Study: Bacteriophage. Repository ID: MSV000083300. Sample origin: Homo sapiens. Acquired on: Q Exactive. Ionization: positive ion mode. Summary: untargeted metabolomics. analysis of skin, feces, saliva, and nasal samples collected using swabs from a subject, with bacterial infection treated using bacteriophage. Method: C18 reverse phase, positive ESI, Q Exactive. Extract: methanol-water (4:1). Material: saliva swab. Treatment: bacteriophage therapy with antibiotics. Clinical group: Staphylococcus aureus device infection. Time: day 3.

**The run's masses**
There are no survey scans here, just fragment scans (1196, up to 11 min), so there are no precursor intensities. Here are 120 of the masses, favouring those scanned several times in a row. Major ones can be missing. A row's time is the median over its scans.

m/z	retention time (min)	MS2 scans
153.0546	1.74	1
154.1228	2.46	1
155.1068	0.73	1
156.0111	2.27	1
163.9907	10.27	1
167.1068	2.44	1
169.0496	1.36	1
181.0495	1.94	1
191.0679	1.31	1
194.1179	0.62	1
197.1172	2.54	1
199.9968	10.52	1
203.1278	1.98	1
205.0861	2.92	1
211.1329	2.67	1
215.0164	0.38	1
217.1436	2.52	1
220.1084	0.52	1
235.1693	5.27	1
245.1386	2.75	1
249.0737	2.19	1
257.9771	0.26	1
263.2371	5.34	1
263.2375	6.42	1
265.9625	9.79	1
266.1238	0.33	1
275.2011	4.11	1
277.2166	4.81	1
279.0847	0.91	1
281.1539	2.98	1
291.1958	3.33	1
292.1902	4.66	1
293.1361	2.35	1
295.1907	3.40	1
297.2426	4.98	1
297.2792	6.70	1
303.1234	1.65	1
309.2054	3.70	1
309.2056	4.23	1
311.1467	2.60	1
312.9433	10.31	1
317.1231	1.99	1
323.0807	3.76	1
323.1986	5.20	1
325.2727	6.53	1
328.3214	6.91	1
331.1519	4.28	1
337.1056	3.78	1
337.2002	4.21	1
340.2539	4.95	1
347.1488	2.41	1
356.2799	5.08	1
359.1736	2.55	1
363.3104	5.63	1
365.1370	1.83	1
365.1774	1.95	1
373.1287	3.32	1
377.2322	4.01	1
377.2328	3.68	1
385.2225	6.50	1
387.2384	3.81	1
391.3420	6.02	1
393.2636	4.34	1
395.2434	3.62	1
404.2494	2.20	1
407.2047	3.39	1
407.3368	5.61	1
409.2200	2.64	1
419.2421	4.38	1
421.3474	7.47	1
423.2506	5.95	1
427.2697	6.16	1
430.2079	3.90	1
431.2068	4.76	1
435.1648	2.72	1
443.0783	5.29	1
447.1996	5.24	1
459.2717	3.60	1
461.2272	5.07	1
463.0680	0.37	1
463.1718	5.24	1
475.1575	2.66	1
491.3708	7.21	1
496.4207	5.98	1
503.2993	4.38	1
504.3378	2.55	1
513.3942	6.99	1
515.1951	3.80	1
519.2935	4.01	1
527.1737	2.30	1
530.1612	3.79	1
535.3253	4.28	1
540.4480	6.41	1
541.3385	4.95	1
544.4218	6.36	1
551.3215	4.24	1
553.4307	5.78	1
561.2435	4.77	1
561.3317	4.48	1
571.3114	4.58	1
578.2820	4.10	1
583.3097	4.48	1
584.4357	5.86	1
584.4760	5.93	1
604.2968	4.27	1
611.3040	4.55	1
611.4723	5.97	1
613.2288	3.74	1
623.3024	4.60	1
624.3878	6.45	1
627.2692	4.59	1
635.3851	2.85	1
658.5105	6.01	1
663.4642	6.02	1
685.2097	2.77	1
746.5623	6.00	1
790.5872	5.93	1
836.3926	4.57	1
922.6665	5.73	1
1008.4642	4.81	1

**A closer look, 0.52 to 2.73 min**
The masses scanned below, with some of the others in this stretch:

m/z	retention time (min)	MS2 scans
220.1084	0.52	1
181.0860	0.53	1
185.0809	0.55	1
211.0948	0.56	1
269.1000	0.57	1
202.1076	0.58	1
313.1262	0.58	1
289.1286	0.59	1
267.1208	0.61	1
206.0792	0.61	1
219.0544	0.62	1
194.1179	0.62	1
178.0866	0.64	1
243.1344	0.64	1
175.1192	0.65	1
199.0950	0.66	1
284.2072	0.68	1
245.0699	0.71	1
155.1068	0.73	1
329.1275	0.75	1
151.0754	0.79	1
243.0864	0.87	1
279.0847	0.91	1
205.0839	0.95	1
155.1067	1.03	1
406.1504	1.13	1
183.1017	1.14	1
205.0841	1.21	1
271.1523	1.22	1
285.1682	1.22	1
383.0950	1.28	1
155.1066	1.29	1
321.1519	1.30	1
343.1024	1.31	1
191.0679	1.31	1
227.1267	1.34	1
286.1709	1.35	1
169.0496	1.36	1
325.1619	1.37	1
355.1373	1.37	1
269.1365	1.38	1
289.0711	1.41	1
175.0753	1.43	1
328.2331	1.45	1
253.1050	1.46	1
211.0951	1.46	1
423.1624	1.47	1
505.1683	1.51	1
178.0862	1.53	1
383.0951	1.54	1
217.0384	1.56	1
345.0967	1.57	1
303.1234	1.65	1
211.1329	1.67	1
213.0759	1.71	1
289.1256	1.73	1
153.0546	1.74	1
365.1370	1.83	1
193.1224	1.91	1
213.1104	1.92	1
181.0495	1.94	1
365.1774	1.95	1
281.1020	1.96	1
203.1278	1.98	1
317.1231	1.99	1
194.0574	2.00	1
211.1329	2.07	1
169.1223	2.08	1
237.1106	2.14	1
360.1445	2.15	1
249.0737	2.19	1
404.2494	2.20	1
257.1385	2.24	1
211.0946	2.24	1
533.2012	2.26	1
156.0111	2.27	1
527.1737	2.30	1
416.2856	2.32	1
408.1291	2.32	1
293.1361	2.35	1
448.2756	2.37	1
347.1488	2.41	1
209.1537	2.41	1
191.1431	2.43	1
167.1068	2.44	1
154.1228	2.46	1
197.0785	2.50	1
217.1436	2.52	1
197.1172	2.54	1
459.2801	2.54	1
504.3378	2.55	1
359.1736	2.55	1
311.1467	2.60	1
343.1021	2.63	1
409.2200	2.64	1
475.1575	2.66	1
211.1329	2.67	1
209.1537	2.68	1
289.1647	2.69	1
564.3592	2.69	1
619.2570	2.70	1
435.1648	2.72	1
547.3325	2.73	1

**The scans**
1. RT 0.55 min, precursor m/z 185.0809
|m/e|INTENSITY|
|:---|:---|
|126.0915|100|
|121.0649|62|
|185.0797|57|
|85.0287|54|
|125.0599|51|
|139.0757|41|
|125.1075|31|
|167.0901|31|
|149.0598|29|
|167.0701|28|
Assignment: Precursor loses 2 H2O to 149.0598, CH2O2 to 139.0757, C2H4O2 to 125.0599, CH2O2 + H2O to 121.0649. Small ions: 139.0757 C8H11O2+, 125.0599 C7H9O2+, 121.0649 C8H9O+, 85.0287 C4H5O2+. Formula: undetermined. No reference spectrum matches.

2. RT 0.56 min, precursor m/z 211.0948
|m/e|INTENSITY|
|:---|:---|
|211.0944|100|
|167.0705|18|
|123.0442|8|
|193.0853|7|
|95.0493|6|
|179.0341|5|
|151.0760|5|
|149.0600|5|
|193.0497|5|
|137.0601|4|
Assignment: Tentative composition C9H16NaO4+.

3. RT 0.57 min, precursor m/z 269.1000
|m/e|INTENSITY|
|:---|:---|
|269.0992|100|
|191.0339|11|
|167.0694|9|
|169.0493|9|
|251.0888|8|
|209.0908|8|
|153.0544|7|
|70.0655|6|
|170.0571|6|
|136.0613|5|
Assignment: Precursor loses H2O to 251.0888. Small ions: 153.0544 C8H9O3+, 70.0655 C4H8N+. Often a marker: 70.0655 (proline immonium); isomers are possible. Formula: undetermined. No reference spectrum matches.

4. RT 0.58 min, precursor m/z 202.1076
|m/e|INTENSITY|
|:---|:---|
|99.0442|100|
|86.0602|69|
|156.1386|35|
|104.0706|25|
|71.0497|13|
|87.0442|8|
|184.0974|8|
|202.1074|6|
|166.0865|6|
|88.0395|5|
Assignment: Likely 4-(4-oxopentanoylamino)butanoic acid, CC(=O)CCC(=O)NCCCC(=O)O (C9H15NO4, [M+H]+).
Chance of each structure for C9H15NO4 [M+H]+:
  4-(4-oxopentanoylamino)butanoic acid, CC(=O)CCC(=O)NCCCC(=O)O, p=0.77
  something else, p=0.23
Assigned peaks:
  71.0497 C4H7O+ from *CCC(C)=O
  86.0602 C4H8NO+
  87.0442 C4H7O2+ from *CCCC(=O)O
  88.0395 C3H6NO2+
  99.0442 C5H7O2+ from *C(=O)CCC(C)=O
  104.0706 C4H10NO2+ from *NCCCC(=O)O
  166.0865 C9H12NO2+ loss of 2 H2O
  184.0974 C9H14NO3+ loss of H2O
  202.1074 C9H16NO4+ precursor

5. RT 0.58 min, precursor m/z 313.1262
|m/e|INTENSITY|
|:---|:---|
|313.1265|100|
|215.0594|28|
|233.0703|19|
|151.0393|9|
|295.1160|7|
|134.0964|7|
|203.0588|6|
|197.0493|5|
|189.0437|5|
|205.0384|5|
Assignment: Tentative composition C13H22NaO7+. Another ion of the same compound would help confirm this.

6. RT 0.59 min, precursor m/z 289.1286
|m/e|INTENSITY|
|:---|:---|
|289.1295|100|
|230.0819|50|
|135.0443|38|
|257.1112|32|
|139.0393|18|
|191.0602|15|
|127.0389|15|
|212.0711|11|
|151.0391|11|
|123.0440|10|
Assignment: Tentative composition C14H17N4O3+. A better scan would help confirm this.
Assigned peaks:
  123.0440 C7H7O2+
  127.0389 C6H7O3+
  135.0443 C8H7O2+
  139.0393 C7H7O3+
  151.0391 C8H7O3+
  191.0602 C13H7N2+
  212.0711 C13H10NO2+ loss of CH7N3O
  230.0819 C13H12NO3+ loss of CH5N3
  289.1295 C14H17N4O3+ precursor

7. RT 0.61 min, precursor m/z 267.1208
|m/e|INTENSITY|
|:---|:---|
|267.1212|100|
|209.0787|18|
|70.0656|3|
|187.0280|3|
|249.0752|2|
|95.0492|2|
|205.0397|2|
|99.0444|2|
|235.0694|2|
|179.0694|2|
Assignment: Small ions: 99.0444 C5H7O2+, 95.0492 C6H7O+, 70.0656 C4H8N+. Often a marker: 70.0656 (proline immonium); isomers are possible. Formula: undetermined. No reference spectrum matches.

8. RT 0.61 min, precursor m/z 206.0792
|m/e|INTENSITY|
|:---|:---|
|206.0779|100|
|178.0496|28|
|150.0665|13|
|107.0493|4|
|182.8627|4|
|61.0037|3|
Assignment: Tentative composition C9H13NNaO3+. Another ion of the same compound would help confirm this.

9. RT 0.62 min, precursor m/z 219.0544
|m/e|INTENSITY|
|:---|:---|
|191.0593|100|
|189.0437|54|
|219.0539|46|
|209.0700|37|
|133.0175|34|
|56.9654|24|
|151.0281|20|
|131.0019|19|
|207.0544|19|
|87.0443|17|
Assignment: Probably not a sample metabolite as such: calcium adduct ion, CaC7H15O5+.

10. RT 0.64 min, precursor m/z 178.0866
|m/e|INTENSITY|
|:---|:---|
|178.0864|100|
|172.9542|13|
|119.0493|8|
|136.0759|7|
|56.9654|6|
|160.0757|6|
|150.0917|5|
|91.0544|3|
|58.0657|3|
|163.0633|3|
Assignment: The ion is C10H12NO2+.
Assigned peaks:
  58.0657 C3H8N+
  91.0544 C7H7+ loss of C3H5NO2
  119.0493 C8H7O+ loss of C2H5NO
  136.0759 C8H10NO+ loss of C2H2O
  150.0917 C9H12NO+ loss of CO
  160.0757 C10H10NO+ loss of H2O
  163.0633 C9H9NO2+•
  178.0864 C10H12NO2+ precursor

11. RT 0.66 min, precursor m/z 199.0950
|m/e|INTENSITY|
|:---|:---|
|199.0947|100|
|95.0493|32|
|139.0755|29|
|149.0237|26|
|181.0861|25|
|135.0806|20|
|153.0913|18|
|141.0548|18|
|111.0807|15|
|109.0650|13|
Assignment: Tentative composition C8H16NaO4+. Another ion of the same compound would help confirm this.

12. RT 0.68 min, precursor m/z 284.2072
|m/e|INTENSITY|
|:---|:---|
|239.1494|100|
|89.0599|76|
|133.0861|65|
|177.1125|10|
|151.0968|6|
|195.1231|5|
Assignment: [M+NH4]+ of C12H26O6; best candidate, uncertain: 3,6,9,12,15-Pentaoxaheptadecan-1-ol, CCOCCOCCOCCOCCOCCO. Likely class: Organooxygen compounds.
Chance of each structure for C12H26O6 [M+NH4]+:
  3,6,9,12,15-Pentaoxaheptadecan-1-ol, CCOCCOCCOCCOCCOCCO, p=0.55
  something else, p=0.45
Assigned peaks:
  89.0599 C4H9O2+
  133.0861 C6H13O3+
  151.0968 C6H15O4+
  195.1231 C8H19O5+ loss of C4H11NO
  239.1494 C10H23O6+ loss of C2H7N

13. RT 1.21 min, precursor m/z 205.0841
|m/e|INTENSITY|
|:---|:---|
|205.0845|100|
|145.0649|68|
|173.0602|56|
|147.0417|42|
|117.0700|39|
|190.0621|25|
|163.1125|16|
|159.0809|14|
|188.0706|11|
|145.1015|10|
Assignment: Tentative composition C10H14NaO3+.
Chance of each structure for C10H14O3 [M+Na]+:
  2,2,6-trimethyl-7,7a-dihydro-3aH-1,3-benzodioxol-4-one, CC1=CC(=O)C2OC(C)(C)OC2C1, p=0.07
  2,2,3a-trimethyl-4,7a-dihydro-1,3-benzodioxol-5-one, CC1(C)OC2C=CC(=O)CC2(C)O1, p=0.05
  5-[(4S)-2,2-dimethyl-1,3-dioxolan-4-yl]penta-2,4-dienal, CC1(C)OCC(C=CC=CC=O)O1, p=0.04
  2,2-dimethyl-4,4a,8,8a-tetrahydro-1,3-benzodioxin-5-one, CC1(C)OCC2C(=O)C=CCC2O1, p=0.04
  something else, p=0.80
Assigned peaks:
  117.0700 C9H9+
  145.0649 C10H9O+
  147.0417 C7H8NaO2+ loss of C3H6O
  205.0845 C10H14NaO3+ precursor

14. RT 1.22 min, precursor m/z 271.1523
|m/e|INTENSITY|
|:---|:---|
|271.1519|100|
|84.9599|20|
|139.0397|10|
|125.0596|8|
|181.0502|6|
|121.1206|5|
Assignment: Small ions: 125.0596 C7H9O2+. Formula: undetermined. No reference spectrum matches.

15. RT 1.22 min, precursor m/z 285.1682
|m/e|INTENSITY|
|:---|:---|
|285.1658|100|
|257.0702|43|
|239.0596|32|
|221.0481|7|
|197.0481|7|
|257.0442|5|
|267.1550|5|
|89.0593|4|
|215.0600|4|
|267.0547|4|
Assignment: Small ions: 89.0593 C4H9O2+. Formula: undetermined. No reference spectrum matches.

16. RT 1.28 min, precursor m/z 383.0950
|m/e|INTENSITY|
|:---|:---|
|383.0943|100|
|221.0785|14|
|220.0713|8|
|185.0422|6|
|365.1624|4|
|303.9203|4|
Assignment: Tentative composition C15H20NaO10+.
Assigned peaks:
  185.0422 C6H10NaO5+
  220.0713 C10H13NaO4+•
  221.0785 C10H14NaO4+
  383.0943 C15H20NaO10+ precursor

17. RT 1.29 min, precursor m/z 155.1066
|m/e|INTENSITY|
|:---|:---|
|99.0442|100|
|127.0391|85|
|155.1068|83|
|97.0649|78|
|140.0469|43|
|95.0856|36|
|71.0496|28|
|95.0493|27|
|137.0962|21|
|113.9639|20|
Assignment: Likely formula C9H14O2 ([M+H]+, ion C9H15O2+).
Assigned peaks:
  71.0496 C4H7O+ loss of C5H8O
  95.0493 C6H7O+ loss of C3H8O
  95.0856 C7H11+ loss of C2H4O2
  97.0649 C6H9O+ loss of C3H6O
  99.0442 C5H7O2+ loss of C4H8
  137.0962 C9H13O+ loss of H2O
  155.1068 C9H15O2+ precursor

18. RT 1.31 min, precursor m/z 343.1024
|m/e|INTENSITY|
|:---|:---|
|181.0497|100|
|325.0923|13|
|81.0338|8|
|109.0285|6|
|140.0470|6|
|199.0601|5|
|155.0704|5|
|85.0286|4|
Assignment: Tentatively COc1cc(C(=O)OCC2OC(O)C(O)C(O)C2O)cc(OC)c1O or a related isomer (C15H20O10, [M+H-H2O]+). Likely class: Tannins.
Assigned peaks:
  81.0338 C5H5O+
  85.0286 C4H5O2+
  109.0285 C6H5O2+
  155.0704 C8H11O3+
  181.0497 C9H9O4+
  199.0601 C9H11O5+
  325.0923 C15H17O8+ loss of H2O

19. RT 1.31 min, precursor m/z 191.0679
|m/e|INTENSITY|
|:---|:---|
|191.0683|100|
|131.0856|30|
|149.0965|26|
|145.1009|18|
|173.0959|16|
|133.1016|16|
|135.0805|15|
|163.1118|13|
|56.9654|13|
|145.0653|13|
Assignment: Small ions: 135.0805 C9H11O+. Formula: undetermined. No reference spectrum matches.

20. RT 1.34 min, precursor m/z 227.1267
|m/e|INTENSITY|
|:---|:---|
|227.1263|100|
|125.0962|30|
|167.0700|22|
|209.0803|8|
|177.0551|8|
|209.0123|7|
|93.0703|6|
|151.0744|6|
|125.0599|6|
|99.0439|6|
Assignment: Small ions: 125.0962 C8H13O+, 125.0599 C7H9O2+, 99.0439 C5H7O2+, 93.0703 C7H9+. Formula: undetermined. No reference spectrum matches.

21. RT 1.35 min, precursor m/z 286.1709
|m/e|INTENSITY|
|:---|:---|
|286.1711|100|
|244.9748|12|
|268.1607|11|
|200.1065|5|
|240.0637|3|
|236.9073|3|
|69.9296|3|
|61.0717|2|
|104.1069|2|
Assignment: Precursor loses H2O to 268.1607. Formula: undetermined. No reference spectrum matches.

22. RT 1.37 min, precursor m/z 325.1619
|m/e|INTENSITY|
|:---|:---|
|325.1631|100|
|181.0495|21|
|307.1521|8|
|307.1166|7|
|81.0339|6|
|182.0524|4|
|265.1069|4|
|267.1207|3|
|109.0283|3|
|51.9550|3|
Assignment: The ion is C15H26NaO6+. A better scan would help confirm this.

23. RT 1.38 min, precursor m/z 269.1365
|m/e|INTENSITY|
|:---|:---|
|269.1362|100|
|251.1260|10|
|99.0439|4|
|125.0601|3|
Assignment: Tentative composition C12H22NaO5+.
Assigned peaks:
  99.0439 C5H7O2+
  125.0601 C7H9O2+
  251.1260 C12H20NaO4+ loss of H2O
  269.1362 C12H22NaO5+ precursor

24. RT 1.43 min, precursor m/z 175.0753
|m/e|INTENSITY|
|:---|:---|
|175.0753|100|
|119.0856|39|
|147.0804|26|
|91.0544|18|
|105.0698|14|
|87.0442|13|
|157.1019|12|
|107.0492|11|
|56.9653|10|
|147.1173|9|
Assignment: Precursor loses CO to 147.0804. Small ions: 119.0856 C9H11+, 107.0492 C7H7O+, 105.0698 C8H9+, 91.0544 C7H7+. Often a marker: 91.0544 (benzyl or tropylium); isomers are possible. Formula: undetermined. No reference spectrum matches.

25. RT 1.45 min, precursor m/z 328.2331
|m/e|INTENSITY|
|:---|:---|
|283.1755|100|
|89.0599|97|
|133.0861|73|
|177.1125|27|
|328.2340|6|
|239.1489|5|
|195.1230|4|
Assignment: [M+NH4]+ of C14H30O7; best candidate, uncertain: CCOCCOCCOCCOCCOCCOCCO.
Chance of each structure for C14H30O7 [M+NH4]+:
  CCOCCOCCOCCOCCOCCOCCO, p=0.63
  something else, p=0.37
Assigned peaks:
  89.0599 C4H9O2+
  133.0861 C6H13O3+
  177.1125 C8H17O4+
  195.1230 C8H19O5+
  239.1489 C10H23O6+ loss of C4H11NO
  283.1755 C12H27O7+ loss of C2H7N
  328.2340 C14H34NO7+ precursor

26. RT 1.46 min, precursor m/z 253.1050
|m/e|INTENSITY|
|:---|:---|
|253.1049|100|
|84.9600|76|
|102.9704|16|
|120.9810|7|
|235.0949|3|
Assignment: Reads as inorganic or metal-containing ion.

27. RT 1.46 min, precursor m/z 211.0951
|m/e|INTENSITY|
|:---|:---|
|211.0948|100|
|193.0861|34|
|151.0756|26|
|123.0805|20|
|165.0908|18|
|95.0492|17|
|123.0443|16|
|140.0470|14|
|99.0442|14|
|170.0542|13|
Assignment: Tentative composition C9H16NaO4+. A better scan would help confirm this.

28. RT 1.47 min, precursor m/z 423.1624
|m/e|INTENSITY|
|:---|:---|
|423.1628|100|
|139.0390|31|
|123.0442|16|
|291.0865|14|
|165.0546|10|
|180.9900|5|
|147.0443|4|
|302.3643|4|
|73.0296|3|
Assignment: Small ions: 139.0390 C7H7O3+, 123.0442 C7H7O2+. Formula: undetermined. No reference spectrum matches.

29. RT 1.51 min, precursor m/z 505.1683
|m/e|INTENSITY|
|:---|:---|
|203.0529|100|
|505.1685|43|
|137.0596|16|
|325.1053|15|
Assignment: Tentatively Hovetrichoside A, COc1cc(C(CO)C(OC2OC(CO)C(O)C(O)C2O)c2ccc(O)c(OC)c2)ccc1O or a related isomer (C23H30O11, [M+Na]+). Likely class: Stilbenes.
Assigned peaks:
  137.0596 C8H9O2+
  203.0529 C6H12NaO6+
  325.1053 C17H18NaO5+
  505.1685 C23H30NaO11+ precursor

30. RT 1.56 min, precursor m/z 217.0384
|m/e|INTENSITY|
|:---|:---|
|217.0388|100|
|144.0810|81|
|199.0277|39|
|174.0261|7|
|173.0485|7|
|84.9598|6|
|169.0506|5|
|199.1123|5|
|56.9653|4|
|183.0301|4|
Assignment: Precursor loses H2O to 199.0277. Formula: undetermined. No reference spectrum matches.

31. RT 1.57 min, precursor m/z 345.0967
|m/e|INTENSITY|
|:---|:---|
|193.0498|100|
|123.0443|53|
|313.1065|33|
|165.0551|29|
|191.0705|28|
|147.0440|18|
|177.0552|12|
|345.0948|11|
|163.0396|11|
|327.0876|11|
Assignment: The ion is C18H17O7+. A better scan would help confirm this.
Assigned peaks:
  123.0443 C7H7O2+
  147.0440 C9H7O2+
  163.0396 C9H7O3+
  165.0551 C9H9O3+
  177.0552 C10H9O3+
  191.0705 C11H11O3+
  193.0498 C10H9O4+
  327.0876 C18H15O6+ loss of H2O
  345.0948 C18H17O7+ precursor

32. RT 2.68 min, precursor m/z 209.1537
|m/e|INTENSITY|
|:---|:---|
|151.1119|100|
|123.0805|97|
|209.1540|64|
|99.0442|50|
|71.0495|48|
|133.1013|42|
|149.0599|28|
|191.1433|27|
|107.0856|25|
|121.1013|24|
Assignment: The ion is C13H21O2+.
Assigned peaks:
  71.0495 C4H7O+
  99.0442 C5H7O2+
  107.0856 C8H11+
  121.1013 C9H13+ loss of C4H8O2
  123.0805 C8H11O+ loss of C5H10O
  133.1013 C10H13+ loss of C3H8O2
  151.1119 C10H15O+ loss of C3H6O
  191.1433 C13H19O+ loss of H2O
  209.1540 C13H21O2+ precursor

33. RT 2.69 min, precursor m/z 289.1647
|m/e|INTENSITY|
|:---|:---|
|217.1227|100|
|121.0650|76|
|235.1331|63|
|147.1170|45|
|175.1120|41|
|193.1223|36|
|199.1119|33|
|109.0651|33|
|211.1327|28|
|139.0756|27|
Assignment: Likely formula C14H24O6 ([M+H]+, ion C14H25O6+).
Chance of each structure for C14H24O6 [M+H]+:
  3,10-dihydroxy-4,9-dimethyldodec-6-enedioic acid, CC(CC=CCC(C)C(O)CC(=O)O)C(O)CC(=O)O, p=0.30
  something else, p=0.70
Assigned peaks:
  109.0651 C7H9O+
  121.0650 C8H9O+
  139.0756 C8H11O2+
  147.1170 C11H15+
  175.1120 C12H15O+
  193.1223 C12H17O2+
  199.1119 C14H15O+
  211.1327 C12H19O3+ loss of C2H6O3
  217.1227 C14H17O2+
  235.1331 C14H19O3+ loss of 3 H2O

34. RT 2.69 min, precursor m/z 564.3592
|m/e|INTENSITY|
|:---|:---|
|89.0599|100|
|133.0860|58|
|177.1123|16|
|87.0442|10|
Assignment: [M+NH4]+, C24H50O13, OCCOCCOCCOCCOCCOCCOCCOCCOCCOCCOCCOCCO, dodecaethylene glycol [level 2]. Belongs to Organic oxygen compounds / Organooxygen compounds.
Assigned peaks:
  87.0442 C4H7O2+
  89.0599 C4H9O2+ from *CCOCCO
  133.0860 C6H13O3+ from *CCOCCOCCO
  177.1123 C8H17O4+ from *CCOCCOCCOCCO

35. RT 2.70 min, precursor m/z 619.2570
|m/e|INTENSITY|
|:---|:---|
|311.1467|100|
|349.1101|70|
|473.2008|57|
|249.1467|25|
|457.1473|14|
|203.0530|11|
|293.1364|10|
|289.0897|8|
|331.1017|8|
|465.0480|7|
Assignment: Likely formula C26H44O15 ([M+Na]+, ion C26H44NaO15+). Likely class: Fatty Acyls.
Assigned peaks:
  203.0530 C6H12NaO6+
  249.1467 C13H22NaO3+
  289.0897 C10H18NaO8+
  293.1364 C14H22NaO5+
  311.1467 C14H24NaO6+
  331.1017 C14H19O9+
  349.1101 C12H22NaO10+
  473.2008 C20H34NaO11+

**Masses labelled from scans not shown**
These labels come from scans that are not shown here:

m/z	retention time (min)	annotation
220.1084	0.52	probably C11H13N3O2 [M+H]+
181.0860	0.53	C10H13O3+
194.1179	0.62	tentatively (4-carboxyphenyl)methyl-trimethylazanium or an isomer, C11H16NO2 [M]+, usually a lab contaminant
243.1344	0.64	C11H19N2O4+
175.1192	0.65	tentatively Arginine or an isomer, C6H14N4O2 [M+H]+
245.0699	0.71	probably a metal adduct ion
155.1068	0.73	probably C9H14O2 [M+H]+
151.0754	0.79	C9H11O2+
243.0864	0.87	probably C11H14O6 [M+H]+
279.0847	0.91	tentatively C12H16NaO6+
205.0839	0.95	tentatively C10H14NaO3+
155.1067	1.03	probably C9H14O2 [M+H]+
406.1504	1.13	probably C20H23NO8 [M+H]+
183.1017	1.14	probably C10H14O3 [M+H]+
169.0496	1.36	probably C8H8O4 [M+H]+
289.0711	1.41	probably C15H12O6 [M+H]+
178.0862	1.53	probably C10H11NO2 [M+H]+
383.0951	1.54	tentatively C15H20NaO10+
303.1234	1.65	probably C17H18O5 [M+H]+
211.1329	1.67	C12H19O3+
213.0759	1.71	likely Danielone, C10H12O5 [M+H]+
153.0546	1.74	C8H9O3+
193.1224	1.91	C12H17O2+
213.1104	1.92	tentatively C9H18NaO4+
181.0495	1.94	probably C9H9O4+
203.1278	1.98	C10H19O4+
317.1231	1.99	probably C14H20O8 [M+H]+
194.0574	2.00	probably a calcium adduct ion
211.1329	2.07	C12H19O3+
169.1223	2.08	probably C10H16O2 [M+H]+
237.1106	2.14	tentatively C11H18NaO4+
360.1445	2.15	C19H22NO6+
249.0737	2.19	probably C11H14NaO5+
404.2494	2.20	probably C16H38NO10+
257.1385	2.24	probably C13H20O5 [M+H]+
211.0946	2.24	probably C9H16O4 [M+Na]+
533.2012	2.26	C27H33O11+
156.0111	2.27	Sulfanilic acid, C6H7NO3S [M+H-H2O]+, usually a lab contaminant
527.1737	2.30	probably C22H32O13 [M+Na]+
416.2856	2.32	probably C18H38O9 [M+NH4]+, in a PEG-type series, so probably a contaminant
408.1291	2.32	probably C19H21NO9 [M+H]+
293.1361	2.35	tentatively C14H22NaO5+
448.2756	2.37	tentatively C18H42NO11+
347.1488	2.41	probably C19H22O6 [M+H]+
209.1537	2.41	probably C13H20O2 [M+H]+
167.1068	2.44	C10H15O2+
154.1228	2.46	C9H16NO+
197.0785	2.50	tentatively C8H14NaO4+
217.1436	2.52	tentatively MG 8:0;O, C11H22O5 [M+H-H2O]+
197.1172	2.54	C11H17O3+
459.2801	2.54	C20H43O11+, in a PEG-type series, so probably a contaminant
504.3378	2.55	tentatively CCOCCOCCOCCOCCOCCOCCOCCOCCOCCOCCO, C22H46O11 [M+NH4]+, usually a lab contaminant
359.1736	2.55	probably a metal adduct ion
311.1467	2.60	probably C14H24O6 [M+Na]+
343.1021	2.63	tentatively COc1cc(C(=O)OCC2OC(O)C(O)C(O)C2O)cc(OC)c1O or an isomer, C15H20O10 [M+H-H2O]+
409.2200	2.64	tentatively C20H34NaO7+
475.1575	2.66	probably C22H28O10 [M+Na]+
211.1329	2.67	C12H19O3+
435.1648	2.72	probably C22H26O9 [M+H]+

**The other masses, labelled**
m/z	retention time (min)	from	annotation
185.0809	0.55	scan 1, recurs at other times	unassigned (perhaps background, or a peak's tail)
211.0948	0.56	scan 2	tentatively C9H16NaO4+
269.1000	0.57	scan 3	unassigned
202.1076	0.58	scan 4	likely 4-(4-oxopentanoylamino)butanoic acid, C9H15NO4 [M+H]+
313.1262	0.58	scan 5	tentatively C13H22NaO7+
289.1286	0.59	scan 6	tentatively C14H17N4O3+
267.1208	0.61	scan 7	unassigned
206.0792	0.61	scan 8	tentatively C9H13NNaO3+
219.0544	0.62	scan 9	probably a calcium adduct ion
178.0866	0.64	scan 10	C10H12NO2+
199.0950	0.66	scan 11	tentatively C8H16NaO4+
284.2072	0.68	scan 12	tentatively 3,6,9,12,15-Pentaoxaheptadecan-1-ol, C12H26O6 [M+NH4]+, usually a lab contaminant
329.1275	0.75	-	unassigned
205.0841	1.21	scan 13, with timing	probably [M+Na]+ of the molecule that gives 183.1017 (C10H14O3)
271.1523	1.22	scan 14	unassigned
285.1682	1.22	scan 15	unassigned
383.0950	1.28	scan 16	tentatively C15H20NaO10+
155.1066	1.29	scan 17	probably C9H14O2 [M+H]+
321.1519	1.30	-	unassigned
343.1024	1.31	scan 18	tentatively COc1cc(C(=O)OCC2OC(O)C(O)C(O)C2O)cc(OC)c1O or an isomer, C15H20O10 [M+H-H2O]+
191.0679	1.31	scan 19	unassigned
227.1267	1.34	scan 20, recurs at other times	unassigned (perhaps background, or a peak's tail)
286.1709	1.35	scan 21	unassigned
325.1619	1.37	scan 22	probably C15H26NaO6+
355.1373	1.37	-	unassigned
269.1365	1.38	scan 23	tentatively C12H22NaO5+
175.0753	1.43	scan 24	unassigned
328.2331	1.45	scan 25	tentatively CCOCCOCCOCCOCCOCCOCCO, C14H30O7 [M+NH4]+, usually a lab contaminant
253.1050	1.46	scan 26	probably an inorganic or metal-containing ion
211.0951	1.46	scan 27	tentatively C9H16NaO4+
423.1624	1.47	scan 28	unassigned
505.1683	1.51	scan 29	tentatively Hovetrichoside A or an isomer, C23H30O11 [M+Na]+
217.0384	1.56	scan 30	unassigned
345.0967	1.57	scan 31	probably C18H17O7+
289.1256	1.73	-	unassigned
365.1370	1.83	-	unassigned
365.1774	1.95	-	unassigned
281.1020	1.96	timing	probably [M+H-2H2O]+ of the molecule that gives 317.1231 (C14H20O8)
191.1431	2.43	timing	probably [M+H-H2O]+ of the molecule that gives 209.1537 (C13H20O2)
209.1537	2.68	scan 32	C13H21O2+
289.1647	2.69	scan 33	probably C14H24O6 [M+H]+
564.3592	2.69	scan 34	putatively dodecaethylene glycol, C24H50O13 [M+NH4]+, usually a lab contaminant
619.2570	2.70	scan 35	probably C26H44O15 [M+Na]+
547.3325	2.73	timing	probably [M+H]+ of the molecule that gives 564.3592 (putatively dodecaethylene glycol), usually a lab contaminant

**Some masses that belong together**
- At 1.14 min, 2 masses probably come from one molecule, C10H14O3: 183.1017 [M+H]+ and 205.0841 [M+Na]+.
- At 1.99 min, 2 masses probably come from one molecule, C14H20O8: 317.1231 [M+H]+ and 281.1020 [M+H-2H2O]+.
- At 2.41 min, 2 masses probably come from one molecule, C13H20O2: 209.1537 [M+H]+ and 191.1431 [M+H-H2O]+.
- At 2.69 min, 2 masses probably come from one molecule, putatively dodecaethylene glycol (C24H50O13), usually a lab contaminant: 564.3592 [M+NH4]+ and 547.3325 [M+H]+.